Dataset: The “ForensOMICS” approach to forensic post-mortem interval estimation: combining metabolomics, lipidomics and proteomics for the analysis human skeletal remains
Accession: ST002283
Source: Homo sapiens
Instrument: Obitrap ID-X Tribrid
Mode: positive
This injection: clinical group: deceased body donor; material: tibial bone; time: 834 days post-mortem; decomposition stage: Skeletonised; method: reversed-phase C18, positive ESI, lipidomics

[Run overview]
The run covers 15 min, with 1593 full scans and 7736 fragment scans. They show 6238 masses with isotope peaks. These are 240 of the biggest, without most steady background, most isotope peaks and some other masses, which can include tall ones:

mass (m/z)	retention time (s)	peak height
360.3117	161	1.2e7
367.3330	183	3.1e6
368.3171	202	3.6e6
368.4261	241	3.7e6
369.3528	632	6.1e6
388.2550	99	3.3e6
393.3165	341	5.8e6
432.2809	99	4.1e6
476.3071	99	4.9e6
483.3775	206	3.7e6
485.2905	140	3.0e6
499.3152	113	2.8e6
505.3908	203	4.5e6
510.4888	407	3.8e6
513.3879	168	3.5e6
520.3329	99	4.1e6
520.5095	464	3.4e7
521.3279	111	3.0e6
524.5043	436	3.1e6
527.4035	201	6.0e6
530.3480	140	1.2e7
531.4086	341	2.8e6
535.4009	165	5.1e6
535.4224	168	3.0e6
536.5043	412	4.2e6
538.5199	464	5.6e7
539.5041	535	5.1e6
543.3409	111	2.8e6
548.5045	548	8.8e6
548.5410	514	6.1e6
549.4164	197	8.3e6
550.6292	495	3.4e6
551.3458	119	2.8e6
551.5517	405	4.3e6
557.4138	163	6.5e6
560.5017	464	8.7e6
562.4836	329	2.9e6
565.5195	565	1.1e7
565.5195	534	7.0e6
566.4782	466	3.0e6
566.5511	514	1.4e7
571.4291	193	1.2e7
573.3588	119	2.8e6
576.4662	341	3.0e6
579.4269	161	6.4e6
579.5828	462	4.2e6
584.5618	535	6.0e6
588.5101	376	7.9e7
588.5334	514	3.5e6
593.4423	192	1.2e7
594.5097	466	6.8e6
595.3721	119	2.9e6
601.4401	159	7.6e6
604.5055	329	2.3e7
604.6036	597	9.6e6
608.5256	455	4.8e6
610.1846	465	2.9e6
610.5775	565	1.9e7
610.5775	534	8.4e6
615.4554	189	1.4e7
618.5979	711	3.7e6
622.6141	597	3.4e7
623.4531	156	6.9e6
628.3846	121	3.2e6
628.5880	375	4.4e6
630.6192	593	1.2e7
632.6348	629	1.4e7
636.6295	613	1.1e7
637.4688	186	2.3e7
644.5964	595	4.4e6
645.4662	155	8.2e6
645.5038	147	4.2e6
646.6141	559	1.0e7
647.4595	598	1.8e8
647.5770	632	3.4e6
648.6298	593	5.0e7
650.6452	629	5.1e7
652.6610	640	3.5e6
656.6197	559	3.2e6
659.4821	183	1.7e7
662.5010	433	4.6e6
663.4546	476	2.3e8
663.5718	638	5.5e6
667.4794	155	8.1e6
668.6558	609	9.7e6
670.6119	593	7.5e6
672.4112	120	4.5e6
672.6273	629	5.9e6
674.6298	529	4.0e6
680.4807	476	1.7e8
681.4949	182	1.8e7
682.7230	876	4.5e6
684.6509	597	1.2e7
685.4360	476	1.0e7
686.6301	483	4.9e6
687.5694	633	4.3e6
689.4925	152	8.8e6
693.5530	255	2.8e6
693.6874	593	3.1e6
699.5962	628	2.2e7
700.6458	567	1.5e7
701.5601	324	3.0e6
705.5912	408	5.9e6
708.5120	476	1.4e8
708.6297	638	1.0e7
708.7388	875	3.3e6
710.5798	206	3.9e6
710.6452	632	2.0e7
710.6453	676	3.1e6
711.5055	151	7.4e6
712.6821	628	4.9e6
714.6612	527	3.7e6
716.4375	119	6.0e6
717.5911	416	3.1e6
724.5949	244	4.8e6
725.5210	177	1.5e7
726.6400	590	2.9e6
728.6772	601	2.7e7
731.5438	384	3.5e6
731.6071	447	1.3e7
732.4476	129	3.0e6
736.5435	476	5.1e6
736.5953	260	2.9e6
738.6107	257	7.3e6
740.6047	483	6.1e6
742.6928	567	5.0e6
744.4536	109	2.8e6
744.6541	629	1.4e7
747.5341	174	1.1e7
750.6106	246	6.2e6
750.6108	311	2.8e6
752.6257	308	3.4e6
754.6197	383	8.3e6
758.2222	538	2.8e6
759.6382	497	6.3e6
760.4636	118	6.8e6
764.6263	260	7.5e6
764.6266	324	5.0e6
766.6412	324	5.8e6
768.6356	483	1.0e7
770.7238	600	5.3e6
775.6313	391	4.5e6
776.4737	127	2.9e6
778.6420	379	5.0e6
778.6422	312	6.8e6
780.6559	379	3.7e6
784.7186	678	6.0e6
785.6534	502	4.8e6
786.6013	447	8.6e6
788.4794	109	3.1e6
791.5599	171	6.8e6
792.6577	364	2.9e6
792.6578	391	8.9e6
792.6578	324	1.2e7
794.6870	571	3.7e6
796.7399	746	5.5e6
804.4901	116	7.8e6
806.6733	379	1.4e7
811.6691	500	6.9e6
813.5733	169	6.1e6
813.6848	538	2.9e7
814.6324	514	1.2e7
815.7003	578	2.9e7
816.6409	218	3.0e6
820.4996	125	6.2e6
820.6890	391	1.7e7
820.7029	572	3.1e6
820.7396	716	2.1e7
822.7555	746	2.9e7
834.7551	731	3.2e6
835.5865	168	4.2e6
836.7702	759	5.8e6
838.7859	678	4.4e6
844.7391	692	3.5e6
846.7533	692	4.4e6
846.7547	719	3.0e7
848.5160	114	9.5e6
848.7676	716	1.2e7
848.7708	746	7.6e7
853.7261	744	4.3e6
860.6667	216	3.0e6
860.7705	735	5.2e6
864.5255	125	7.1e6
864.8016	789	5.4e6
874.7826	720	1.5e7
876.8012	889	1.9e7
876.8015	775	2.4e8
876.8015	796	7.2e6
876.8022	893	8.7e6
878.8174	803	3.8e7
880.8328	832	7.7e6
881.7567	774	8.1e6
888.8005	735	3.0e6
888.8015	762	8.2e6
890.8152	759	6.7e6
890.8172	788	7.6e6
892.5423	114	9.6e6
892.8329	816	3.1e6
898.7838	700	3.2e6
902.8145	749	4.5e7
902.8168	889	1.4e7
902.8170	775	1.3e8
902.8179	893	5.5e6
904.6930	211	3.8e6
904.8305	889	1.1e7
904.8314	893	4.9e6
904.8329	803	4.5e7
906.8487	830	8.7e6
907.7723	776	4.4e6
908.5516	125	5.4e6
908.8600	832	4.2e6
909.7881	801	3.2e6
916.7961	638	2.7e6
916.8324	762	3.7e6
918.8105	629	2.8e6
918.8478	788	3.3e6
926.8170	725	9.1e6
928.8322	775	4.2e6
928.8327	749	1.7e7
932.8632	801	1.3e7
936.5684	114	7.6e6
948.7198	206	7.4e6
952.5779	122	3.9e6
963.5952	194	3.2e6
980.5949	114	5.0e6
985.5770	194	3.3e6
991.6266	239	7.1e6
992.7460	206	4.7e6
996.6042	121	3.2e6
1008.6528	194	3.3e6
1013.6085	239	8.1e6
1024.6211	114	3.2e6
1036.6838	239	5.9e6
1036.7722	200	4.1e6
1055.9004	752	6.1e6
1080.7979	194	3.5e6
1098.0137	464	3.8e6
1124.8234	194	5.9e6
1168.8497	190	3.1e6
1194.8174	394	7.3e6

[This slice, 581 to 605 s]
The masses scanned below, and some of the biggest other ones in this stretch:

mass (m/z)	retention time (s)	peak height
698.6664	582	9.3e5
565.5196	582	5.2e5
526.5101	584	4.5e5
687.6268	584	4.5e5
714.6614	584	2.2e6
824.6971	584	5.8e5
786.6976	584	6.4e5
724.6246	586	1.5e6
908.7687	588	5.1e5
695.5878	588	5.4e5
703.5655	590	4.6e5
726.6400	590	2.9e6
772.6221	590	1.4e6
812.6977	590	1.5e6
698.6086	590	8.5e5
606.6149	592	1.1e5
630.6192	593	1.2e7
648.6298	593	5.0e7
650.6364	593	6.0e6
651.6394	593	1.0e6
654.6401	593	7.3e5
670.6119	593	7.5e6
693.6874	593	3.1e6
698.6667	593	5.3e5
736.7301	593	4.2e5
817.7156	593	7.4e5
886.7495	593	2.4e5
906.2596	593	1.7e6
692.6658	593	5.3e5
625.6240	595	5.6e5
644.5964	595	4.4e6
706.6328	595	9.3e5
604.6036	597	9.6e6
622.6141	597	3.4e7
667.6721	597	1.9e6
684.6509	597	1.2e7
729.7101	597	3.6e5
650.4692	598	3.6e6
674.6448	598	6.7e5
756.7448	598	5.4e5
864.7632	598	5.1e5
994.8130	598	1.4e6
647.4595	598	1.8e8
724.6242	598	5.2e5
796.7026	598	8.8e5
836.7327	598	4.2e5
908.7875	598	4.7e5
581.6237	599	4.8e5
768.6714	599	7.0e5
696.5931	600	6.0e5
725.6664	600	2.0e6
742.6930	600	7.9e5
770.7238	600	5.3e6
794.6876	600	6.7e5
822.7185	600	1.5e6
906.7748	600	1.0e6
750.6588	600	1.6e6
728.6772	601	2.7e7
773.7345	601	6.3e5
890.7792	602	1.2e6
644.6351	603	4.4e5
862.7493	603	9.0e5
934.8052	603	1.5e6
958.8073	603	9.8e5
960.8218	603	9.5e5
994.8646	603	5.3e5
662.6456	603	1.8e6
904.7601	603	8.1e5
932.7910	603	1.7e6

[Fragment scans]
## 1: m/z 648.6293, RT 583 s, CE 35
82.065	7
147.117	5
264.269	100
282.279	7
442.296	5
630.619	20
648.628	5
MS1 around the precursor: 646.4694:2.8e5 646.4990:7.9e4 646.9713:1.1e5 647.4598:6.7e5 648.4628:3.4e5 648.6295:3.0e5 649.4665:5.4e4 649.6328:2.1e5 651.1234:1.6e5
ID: A weak lead: Cer 42:2;O2, C42H81NO3, [M+H]+. The spectrum may be mixed.
Annotated peaks:
  648.628 C42H82NO3+ (precursor)
  630.619 C42H80NO2+ loss of H2O
  282.279 C18H36NO+
  264.269 C18H34N+
  147.117 C11H15+
  82.065 C5H8N+

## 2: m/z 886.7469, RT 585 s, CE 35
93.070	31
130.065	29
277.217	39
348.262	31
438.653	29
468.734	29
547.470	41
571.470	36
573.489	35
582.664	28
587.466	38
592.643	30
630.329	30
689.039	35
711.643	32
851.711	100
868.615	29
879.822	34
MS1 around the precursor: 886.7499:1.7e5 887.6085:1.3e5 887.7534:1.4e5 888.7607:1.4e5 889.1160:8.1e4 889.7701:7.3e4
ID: Best ion formula, uncertain: C55H100NO7+. Class: Glycerolipids. This scan alone may not settle the call.
Annotated peaks:
  851.711 C55H95O6+ loss of H2O + NH3
  587.466 C37H63O5+
  573.489 C37H65O4+
  571.470 C37H63O4+
  547.470 C35H63O4+
  277.217 C18H29O2+
  93.070 C7H9+

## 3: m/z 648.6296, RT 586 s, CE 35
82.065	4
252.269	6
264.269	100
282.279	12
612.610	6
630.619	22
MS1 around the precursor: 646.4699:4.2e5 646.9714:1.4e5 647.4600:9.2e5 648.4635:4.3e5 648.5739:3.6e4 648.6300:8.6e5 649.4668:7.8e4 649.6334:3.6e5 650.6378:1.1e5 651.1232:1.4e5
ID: The fragments point to ceramide: Cer 18:1;O2/24:1, C42H81NO3, [M+H]+.
Annotated peaks:
  630.619 C42H80NO2+ loss of H2O
  612.610 C42H78NO+ loss of 2 H2O
  282.279 C18H36NO+
  264.269 C18H34N+
  252.269 C17H34N+
  82.065 C5H8N+

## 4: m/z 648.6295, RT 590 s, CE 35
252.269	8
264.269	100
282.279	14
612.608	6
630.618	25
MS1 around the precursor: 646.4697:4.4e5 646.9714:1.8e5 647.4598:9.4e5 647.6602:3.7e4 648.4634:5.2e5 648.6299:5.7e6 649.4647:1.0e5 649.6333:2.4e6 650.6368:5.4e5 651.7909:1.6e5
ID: [M+H]+ of Cer 18:1;O2/24:1, C42H81NO3 (rule-based lipid annotation).
Annotated peaks:
  630.618 C42H80NO2+ loss of H2O
  612.608 C42H78NO+ loss of 2 H2O
  282.279 C18H36NO+
  264.269 C18H34N+
  252.269 C17H34N+

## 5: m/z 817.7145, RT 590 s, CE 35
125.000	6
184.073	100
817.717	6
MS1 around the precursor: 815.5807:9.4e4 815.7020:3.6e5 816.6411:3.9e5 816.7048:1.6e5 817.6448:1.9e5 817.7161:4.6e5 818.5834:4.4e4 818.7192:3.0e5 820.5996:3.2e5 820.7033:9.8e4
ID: Fragments are those of a sphingomyelin. Mass fits SM 42:0;O2, C47H97N2O6P, as [M+H]+.
Annotated peaks:
  817.717 C47H98N2O6P+ (precursor)
  184.073 C5H15NO4P+
  125.000 C2H6O4P+

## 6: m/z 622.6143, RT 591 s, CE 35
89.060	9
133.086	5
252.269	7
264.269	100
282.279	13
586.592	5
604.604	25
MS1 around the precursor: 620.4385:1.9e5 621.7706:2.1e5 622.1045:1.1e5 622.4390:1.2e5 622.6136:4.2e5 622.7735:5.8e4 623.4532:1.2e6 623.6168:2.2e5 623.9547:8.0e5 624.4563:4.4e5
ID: [M+H]+ of Cer 18:1;O2/22:0, C40H79NO3 (rule-based lipid annotation). Double-bond positions are not determined.
Annotated peaks:
  604.604 C40H78NO2+ loss of H2O
  586.592 C40H76NO+ loss of 2 H2O
  282.279 C18H36NO+
  264.269 C18H34N+
  252.269 C17H34N+

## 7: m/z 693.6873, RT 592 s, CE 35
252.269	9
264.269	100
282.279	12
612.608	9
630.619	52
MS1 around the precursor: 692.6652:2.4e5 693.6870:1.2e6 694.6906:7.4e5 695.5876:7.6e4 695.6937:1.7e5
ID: A weak lead: Cer 44:2;O2, C44H85NO3, [M+NH4]+.
Annotated peaks:
  630.619 C42H80NO2+
  612.608 C42H78NO+
  282.279 C18H36NO+
  264.269 C18H34N+
  252.269 C17H34N+

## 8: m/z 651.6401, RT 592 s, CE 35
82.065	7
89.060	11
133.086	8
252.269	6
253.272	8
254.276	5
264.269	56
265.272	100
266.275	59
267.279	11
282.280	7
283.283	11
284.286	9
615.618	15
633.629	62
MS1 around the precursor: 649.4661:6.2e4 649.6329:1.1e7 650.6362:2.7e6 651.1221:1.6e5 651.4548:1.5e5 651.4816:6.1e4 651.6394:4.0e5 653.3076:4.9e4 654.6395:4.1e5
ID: Ion C41H83N2O3+, likely [M+H]+ of C41H82N2O3; structure open. Much of the strong signal is not assigned to this ion.

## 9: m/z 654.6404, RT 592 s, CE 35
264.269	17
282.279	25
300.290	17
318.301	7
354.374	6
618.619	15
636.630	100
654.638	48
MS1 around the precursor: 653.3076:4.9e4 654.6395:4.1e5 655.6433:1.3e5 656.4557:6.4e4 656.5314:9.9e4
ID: Likely the lipid Cer 41:0;O3 (C41H83NO4, [M+H]+).
Annotated peaks:
  654.638 C41H84NO4+ (precursor)
  636.630 C41H82NO3+ loss of H2O
  618.619 C41H80NO2+ loss of 2 H2O
  354.374 C23H48NO+
  318.301 C18H40NO3+
  300.290 C18H38NO2+
  282.279 C18H36NO+
  264.269 C18H34N+

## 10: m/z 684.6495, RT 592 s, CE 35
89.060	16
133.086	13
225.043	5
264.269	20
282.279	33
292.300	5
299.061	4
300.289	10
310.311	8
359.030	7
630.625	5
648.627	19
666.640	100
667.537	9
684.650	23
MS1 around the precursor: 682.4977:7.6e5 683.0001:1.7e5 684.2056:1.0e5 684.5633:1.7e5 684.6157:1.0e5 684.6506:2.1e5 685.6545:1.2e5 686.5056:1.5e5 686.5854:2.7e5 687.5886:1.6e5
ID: Ion C42H86NO5+, likely [M+H]+ of C42H85NO5; structure open.
Annotated peaks:
  684.650 C42H86NO5+ (precursor)
  666.640 C42H84NO4+ loss of H2O
  648.627 C42H82NO3+ loss of 2 H2O
  310.311 C20H40NO+
  300.289 C18H38NO2+
  292.300 C20H38N+
  282.279 C18H36NO+
  264.269 C18H34N+

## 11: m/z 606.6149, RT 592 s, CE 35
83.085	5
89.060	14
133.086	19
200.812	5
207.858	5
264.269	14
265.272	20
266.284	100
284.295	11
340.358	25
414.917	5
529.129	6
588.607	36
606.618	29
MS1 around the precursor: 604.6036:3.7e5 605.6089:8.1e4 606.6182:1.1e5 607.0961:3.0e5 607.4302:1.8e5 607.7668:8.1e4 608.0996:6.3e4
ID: Low-mass fragments fit 89.060 C4H9O2+, 83.085 C6H11+. The spectrum may be mixed.

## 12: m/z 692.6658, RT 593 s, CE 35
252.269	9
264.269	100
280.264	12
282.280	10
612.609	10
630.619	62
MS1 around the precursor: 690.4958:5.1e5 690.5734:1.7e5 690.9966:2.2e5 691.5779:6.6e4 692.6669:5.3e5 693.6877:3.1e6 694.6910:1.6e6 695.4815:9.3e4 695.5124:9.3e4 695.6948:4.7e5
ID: Best ion formula, uncertain: C43H86N3O3+. This ion alone may not settle the call.
Annotated peaks:
  630.619 C42H80NO2+ loss of CH6N2O
  612.609 C42H78NO+
  282.280 C18H36NO+
  280.264 C18H34NO+
  264.269 C18H34N+
  252.269 C17H34N+

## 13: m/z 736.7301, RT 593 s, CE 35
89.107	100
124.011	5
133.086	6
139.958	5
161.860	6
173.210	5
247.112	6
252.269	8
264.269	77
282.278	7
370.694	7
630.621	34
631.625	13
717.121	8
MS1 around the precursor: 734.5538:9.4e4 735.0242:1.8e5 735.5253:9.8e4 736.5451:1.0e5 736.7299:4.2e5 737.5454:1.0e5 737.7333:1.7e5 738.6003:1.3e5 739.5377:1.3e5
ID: Low-mass fragments fit 89.107 C4H13N2+.

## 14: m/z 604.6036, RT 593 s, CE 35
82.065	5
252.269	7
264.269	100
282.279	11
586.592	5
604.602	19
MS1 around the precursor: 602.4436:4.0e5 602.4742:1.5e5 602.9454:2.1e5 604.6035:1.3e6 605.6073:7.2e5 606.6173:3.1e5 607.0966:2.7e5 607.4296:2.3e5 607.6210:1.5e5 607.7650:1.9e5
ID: The ion is C40H78NO2+. Class: Sphingolipids.
Annotated peaks:
  604.602 C40H78NO2+ (precursor)
  586.592 C40H76NO+ loss of H2O
  282.279 C18H36NO+
  264.269 C18H34N+
  252.269 C17H34N+
  82.065 C5H8N+

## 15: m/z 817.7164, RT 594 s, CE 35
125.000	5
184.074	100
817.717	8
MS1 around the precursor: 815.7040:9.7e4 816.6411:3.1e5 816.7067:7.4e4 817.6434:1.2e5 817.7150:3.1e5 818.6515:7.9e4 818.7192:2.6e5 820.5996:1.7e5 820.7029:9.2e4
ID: SM 42:0;O2, C47H97N2O6P, [M+H]+; sphingomyelin by its class-specific fragments. Sum composition; the individual chains are not resolved.
Annotated peaks:
  817.717 C47H98N2O6P+ (precursor)
  184.074 C5H15NO4P+
  125.000 C2H6O4P+

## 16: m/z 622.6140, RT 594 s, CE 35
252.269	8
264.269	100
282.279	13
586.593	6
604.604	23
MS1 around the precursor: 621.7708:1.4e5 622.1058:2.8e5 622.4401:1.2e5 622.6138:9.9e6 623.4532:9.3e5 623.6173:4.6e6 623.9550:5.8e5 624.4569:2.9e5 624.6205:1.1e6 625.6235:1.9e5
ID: The fragments point to ceramide: Cer 18:1;O2/22:0, C40H79NO3, [M+H]+.
Annotated peaks:
  604.604 C40H78NO2+ loss of H2O
  586.593 C40H76NO+ loss of 2 H2O
  282.279 C18H36NO+
  264.269 C18H34N+
  252.269 C17H34N+

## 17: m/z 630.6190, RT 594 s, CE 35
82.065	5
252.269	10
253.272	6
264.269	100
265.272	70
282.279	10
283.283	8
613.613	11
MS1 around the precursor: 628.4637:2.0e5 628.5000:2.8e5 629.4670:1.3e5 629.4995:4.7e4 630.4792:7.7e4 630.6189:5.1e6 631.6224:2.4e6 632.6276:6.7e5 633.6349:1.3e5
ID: Comes out with scan 3, and the two masses fit one molecule, C42H81NO3, as [M+H]+ there and [M+H-H2O]+ here. So this ion is probably C42H80NO2+.
Annotated peaks:
  282.279 C18H36NO+
  264.269 C18H34N+
  252.269 C17H34N+
  82.065 C5H8N+

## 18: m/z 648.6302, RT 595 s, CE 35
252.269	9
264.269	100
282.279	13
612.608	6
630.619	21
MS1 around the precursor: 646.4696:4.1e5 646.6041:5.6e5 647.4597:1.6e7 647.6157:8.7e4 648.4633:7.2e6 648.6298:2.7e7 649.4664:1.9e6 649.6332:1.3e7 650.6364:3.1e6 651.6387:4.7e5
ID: The fragments point to ceramide: Cer 18:1;O2/24:1, C42H81NO3, [M+H]+.
Annotated peaks:
  630.619 C42H80NO2+ loss of H2O
  612.608 C42H78NO+ loss of 2 H2O
  282.279 C18H36NO+
  264.269 C18H34N+
  252.269 C17H34N+

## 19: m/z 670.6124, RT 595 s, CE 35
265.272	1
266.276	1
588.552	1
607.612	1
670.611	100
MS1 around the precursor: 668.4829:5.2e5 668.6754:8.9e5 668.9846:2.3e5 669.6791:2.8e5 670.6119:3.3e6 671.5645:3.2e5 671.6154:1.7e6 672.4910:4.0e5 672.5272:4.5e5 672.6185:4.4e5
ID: Elutes with scan 3, and together they fit one molecule, C42H81NO3, as [M+H]+ there and [M+Na]+ here. The ion is then C42H81NNaO3+.

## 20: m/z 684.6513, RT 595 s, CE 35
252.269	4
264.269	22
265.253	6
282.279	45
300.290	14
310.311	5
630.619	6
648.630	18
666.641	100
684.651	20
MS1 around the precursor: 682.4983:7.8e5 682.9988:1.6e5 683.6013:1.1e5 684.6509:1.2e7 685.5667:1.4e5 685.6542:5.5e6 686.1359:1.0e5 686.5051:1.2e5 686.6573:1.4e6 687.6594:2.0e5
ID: The ion is C42H86NO5+.
Annotated peaks:
  684.651 C42H86NO5+ (precursor)
  666.641 C42H84NO4+ loss of H2O
  648.630 C42H82NO3+ loss of 2 H2O
  630.619 C42H80NO2+ loss of 3 H2O
  310.311 C20H40NO+
  300.290 C18H38NO2+
  282.279 C18H36NO+
  265.253 C18H33O+
  264.269 C18H34N+
  252.269 C17H34N+

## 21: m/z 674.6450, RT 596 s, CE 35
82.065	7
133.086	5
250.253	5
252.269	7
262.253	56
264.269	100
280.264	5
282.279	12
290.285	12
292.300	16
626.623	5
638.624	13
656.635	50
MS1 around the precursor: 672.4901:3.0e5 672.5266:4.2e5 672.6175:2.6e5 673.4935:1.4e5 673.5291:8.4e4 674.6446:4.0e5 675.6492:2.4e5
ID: ceramide; Cer 44:3;O2; C44H83NO3; [M+H]+.
Annotated peaks:
  656.635 C44H82NO2+ loss of H2O
  638.624 C44H80NO+ loss of 2 H2O
  626.623 C43H80NO+ loss of CH4O2
  292.300 C20H38N+
  290.285 C20H36N+
  282.279 C18H36NO+
  280.264 C18H34NO+
  264.269 C18H34N+
  262.253 C18H32N+
  252.269 C17H34N+
  250.253 C17H32N+
  82.065 C5H8N+

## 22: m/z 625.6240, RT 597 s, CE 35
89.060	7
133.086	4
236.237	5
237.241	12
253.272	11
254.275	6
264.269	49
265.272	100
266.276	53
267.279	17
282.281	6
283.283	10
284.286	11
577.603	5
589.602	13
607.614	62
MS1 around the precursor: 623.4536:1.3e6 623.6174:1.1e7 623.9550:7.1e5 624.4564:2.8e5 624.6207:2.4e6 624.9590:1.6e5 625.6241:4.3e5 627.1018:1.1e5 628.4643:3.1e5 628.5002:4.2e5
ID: Best ion formula, uncertain: C39H81N2O3+. Much of the strong signal is not assigned to this ion.

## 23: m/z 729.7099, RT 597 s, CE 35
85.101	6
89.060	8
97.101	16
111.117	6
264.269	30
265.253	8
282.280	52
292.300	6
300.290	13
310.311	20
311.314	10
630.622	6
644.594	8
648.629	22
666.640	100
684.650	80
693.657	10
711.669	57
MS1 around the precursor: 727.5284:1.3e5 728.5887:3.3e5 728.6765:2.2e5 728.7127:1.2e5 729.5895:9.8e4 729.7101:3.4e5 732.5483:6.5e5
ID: Losses from the precursor: C2H7N to 684.650. Low-mass fragments fit 111.117 C8H15+, 97.101 C7H13+, 89.060 C4H9O2+, 85.101 C6H13+.

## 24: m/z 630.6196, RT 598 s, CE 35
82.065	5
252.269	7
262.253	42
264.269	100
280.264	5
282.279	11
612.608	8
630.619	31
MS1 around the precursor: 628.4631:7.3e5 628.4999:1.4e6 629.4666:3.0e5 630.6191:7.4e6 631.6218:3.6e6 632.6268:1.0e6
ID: Appears at about the same time as scan 3, and the two masses fit one molecule, C42H81NO3, as [M+H]+ there and [M+H-H2O]+ here. The ion is then C42H80NO2+.
Annotated peaks:
  630.619 C42H80NO2+ (precursor)
  612.608 C42H78NO+ loss of H2O
  282.279 C18H36NO+
  280.264 C18H34NO+
  264.269 C18H34N+
  262.253 C18H32N+
  252.269 C17H34N+
  82.065 C5H8N+

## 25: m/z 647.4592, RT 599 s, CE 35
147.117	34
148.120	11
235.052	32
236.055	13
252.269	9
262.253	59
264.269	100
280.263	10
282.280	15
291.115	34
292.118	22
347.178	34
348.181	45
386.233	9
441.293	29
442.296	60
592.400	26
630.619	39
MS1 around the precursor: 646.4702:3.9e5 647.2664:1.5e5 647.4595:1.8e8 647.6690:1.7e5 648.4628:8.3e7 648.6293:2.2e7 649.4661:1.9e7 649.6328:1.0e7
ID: Best ion formula, uncertain: C42H64O3P+. This spectrum alone may not be enough to confirm it. Much of the strong signal is not assigned to this ion.

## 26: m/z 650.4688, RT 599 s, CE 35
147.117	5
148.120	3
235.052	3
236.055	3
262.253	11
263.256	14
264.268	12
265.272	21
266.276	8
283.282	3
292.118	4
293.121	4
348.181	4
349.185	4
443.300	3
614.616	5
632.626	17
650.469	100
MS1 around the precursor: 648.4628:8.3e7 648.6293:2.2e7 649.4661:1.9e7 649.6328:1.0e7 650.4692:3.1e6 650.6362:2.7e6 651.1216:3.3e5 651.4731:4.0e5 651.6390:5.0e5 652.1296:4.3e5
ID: Low-mass fragments fit 147.117 C11H15+.

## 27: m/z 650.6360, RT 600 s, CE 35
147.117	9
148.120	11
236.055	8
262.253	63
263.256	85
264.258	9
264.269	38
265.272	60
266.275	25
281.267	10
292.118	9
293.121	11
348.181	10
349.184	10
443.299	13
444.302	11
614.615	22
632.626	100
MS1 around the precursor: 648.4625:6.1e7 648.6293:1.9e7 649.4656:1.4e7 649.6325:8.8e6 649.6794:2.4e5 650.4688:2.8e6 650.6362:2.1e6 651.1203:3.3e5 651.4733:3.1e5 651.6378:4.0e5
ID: Losses from the precursor: H2O to 632.626. Low-mass fragments fit 147.117 C11H15+. The spectrum may be mixed.

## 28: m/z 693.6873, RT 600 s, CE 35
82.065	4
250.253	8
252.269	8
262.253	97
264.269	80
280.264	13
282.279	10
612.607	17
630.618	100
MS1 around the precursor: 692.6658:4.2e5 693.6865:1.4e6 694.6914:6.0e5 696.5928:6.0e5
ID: Best formula C44H88N2O3 as [M+H]+; not identified further.
Annotated peaks:
  630.618 C42H80NO2+
  612.607 C42H78NO+
  282.279 C18H36NO+
  280.264 C18H34NO+
  264.269 C18H34N+
  262.253 C18H32N+
  252.269 C17H34N+
  250.253 C17H32N+
  82.065 C5H8N+

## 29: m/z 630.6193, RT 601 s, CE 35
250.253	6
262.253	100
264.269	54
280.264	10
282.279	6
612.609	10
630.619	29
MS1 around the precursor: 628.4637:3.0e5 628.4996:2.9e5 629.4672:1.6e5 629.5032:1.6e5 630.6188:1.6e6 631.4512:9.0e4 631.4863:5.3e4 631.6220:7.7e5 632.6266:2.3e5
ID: This mass peaks at the same time as that of scan 3, and the two masses fit one molecule, C42H81NO3, as [M+H]+ there and [M+H-H2O]+ here. So this ion is probably C42H80NO2+.
Annotated peaks:
  630.619 C42H80NO2+ (precursor)
  612.609 C42H78NO+ loss of H2O
  282.279 C18H36NO+
  280.264 C18H34NO+
  264.269 C18H34N+
  262.253 C18H32N+
  250.253 C17H32N+

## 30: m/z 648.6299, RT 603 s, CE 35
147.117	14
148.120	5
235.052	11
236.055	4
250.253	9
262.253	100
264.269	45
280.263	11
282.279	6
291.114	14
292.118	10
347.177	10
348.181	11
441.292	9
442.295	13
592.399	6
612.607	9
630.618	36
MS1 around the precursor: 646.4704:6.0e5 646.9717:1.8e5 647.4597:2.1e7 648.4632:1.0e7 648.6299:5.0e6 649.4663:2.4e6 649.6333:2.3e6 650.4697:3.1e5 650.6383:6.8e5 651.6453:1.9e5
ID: A weak lead: Cer 42:2;O2, C42H81NO3, [M+H]+. The spectrum may be mixed.
Annotated peaks:
  630.618 C42H80NO2+ loss of H2O
  612.607 C42H78NO+ loss of 2 H2O
  282.279 C18H36NO+
  280.263 C18H34NO+
  264.269 C18H34N+
  262.253 C18H32N+
  250.253 C17H32N+
  147.117 C11H15+

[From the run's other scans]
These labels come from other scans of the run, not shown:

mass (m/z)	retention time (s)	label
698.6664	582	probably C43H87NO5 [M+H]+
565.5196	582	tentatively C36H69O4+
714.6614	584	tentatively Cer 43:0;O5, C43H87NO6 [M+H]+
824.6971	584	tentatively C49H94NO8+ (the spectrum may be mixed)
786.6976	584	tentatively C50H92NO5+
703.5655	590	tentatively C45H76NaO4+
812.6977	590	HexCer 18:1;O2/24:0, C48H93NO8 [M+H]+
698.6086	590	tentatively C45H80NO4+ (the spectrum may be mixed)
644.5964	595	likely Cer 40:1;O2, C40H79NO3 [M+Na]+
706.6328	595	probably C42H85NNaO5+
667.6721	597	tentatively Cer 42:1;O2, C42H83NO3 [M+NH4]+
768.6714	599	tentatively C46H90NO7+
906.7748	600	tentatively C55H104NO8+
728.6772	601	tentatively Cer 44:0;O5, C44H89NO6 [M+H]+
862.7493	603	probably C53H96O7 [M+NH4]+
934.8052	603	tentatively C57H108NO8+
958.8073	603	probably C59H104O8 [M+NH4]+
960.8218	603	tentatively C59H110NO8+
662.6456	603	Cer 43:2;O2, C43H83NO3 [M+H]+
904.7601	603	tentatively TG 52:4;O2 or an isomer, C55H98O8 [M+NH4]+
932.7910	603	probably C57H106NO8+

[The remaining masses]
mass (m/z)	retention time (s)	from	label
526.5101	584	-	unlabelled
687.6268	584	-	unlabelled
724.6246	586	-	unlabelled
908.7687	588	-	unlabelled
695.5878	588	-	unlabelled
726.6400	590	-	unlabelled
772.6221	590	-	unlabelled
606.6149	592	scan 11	unlabelled
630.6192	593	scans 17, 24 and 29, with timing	probably [M+H-H2O]+ of the molecule that gives 648.6298 (Cer 18:1;O2/24:1)
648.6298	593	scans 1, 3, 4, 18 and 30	Cer 18:1;O2/24:1, C42H81NO3 [M+H]+
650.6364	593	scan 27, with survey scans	probably an isotope peak of 648.6298
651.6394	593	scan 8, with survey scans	probably an isotope peak of 648.6298, and not the ion that its scan alone suggests
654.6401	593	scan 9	likely Cer 41:0;O3, C41H83NO4 [M+H]+
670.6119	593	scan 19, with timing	probably [M+Na]+ of the molecule that gives 648.6298 (Cer 18:1;O2/24:1)
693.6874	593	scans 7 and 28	tentatively Cer 44:2;O2, C44H85NO3 [M+NH4]+
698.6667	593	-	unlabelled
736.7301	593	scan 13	unlabelled
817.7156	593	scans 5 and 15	SM 42:0;O2, C47H97N2O6P [M+H]+
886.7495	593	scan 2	tentatively C55H100NO7+
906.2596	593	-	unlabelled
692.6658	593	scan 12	tentatively C43H86N3O3+
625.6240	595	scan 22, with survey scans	probably an isotope peak of 622.6141, and not the ion that its scan alone suggests
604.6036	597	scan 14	C40H78NO2+
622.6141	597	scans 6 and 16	Cer 18:1;O2/22:0, C40H79NO3 [M+H]+
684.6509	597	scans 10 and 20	probably C42H85NO5 [M+H]+
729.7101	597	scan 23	unlabelled
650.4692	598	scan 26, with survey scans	probably an isotope peak of 647.4595
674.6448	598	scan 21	Cer 44:3;O2, C44H83NO3 [M+H]+
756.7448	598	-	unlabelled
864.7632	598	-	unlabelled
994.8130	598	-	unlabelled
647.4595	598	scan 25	tentatively C42H64O3P+ (the spectrum may be mixed)
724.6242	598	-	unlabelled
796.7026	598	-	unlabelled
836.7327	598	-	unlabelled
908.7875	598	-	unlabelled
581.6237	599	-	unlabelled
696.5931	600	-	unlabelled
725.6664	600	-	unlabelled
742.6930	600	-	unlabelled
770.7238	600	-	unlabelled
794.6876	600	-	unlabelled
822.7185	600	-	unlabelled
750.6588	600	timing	probably [M+Na]+ of the molecule that gives 728.6772 (tentatively Cer 44:0;O5)
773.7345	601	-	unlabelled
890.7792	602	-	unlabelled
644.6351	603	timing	probably [M+H-H2O]+ of the molecule that gives 662.6456 (Cer 43:2;O2)
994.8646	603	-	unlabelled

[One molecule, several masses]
- At 593 s, 3 masses probably come from one molecule, Cer 18:1;O2/24:1 (C42H81NO3): 648.6298 [M+H]+, 670.6119 [M+Na]+ and 630.6192 [M+H-H2O]+.
- At 601 s, 2 masses probably come from one molecule, tentatively Cer 44:0;O5 (C44H89NO6): 728.6772 [M+H]+ and 750.6588 [M+Na]+.
- At 603 s, 2 masses probably come from one molecule, Cer 43:2;O2 (C43H83NO3): 662.6456 [M+H]+ and 644.6351 [M+H-H2O]+.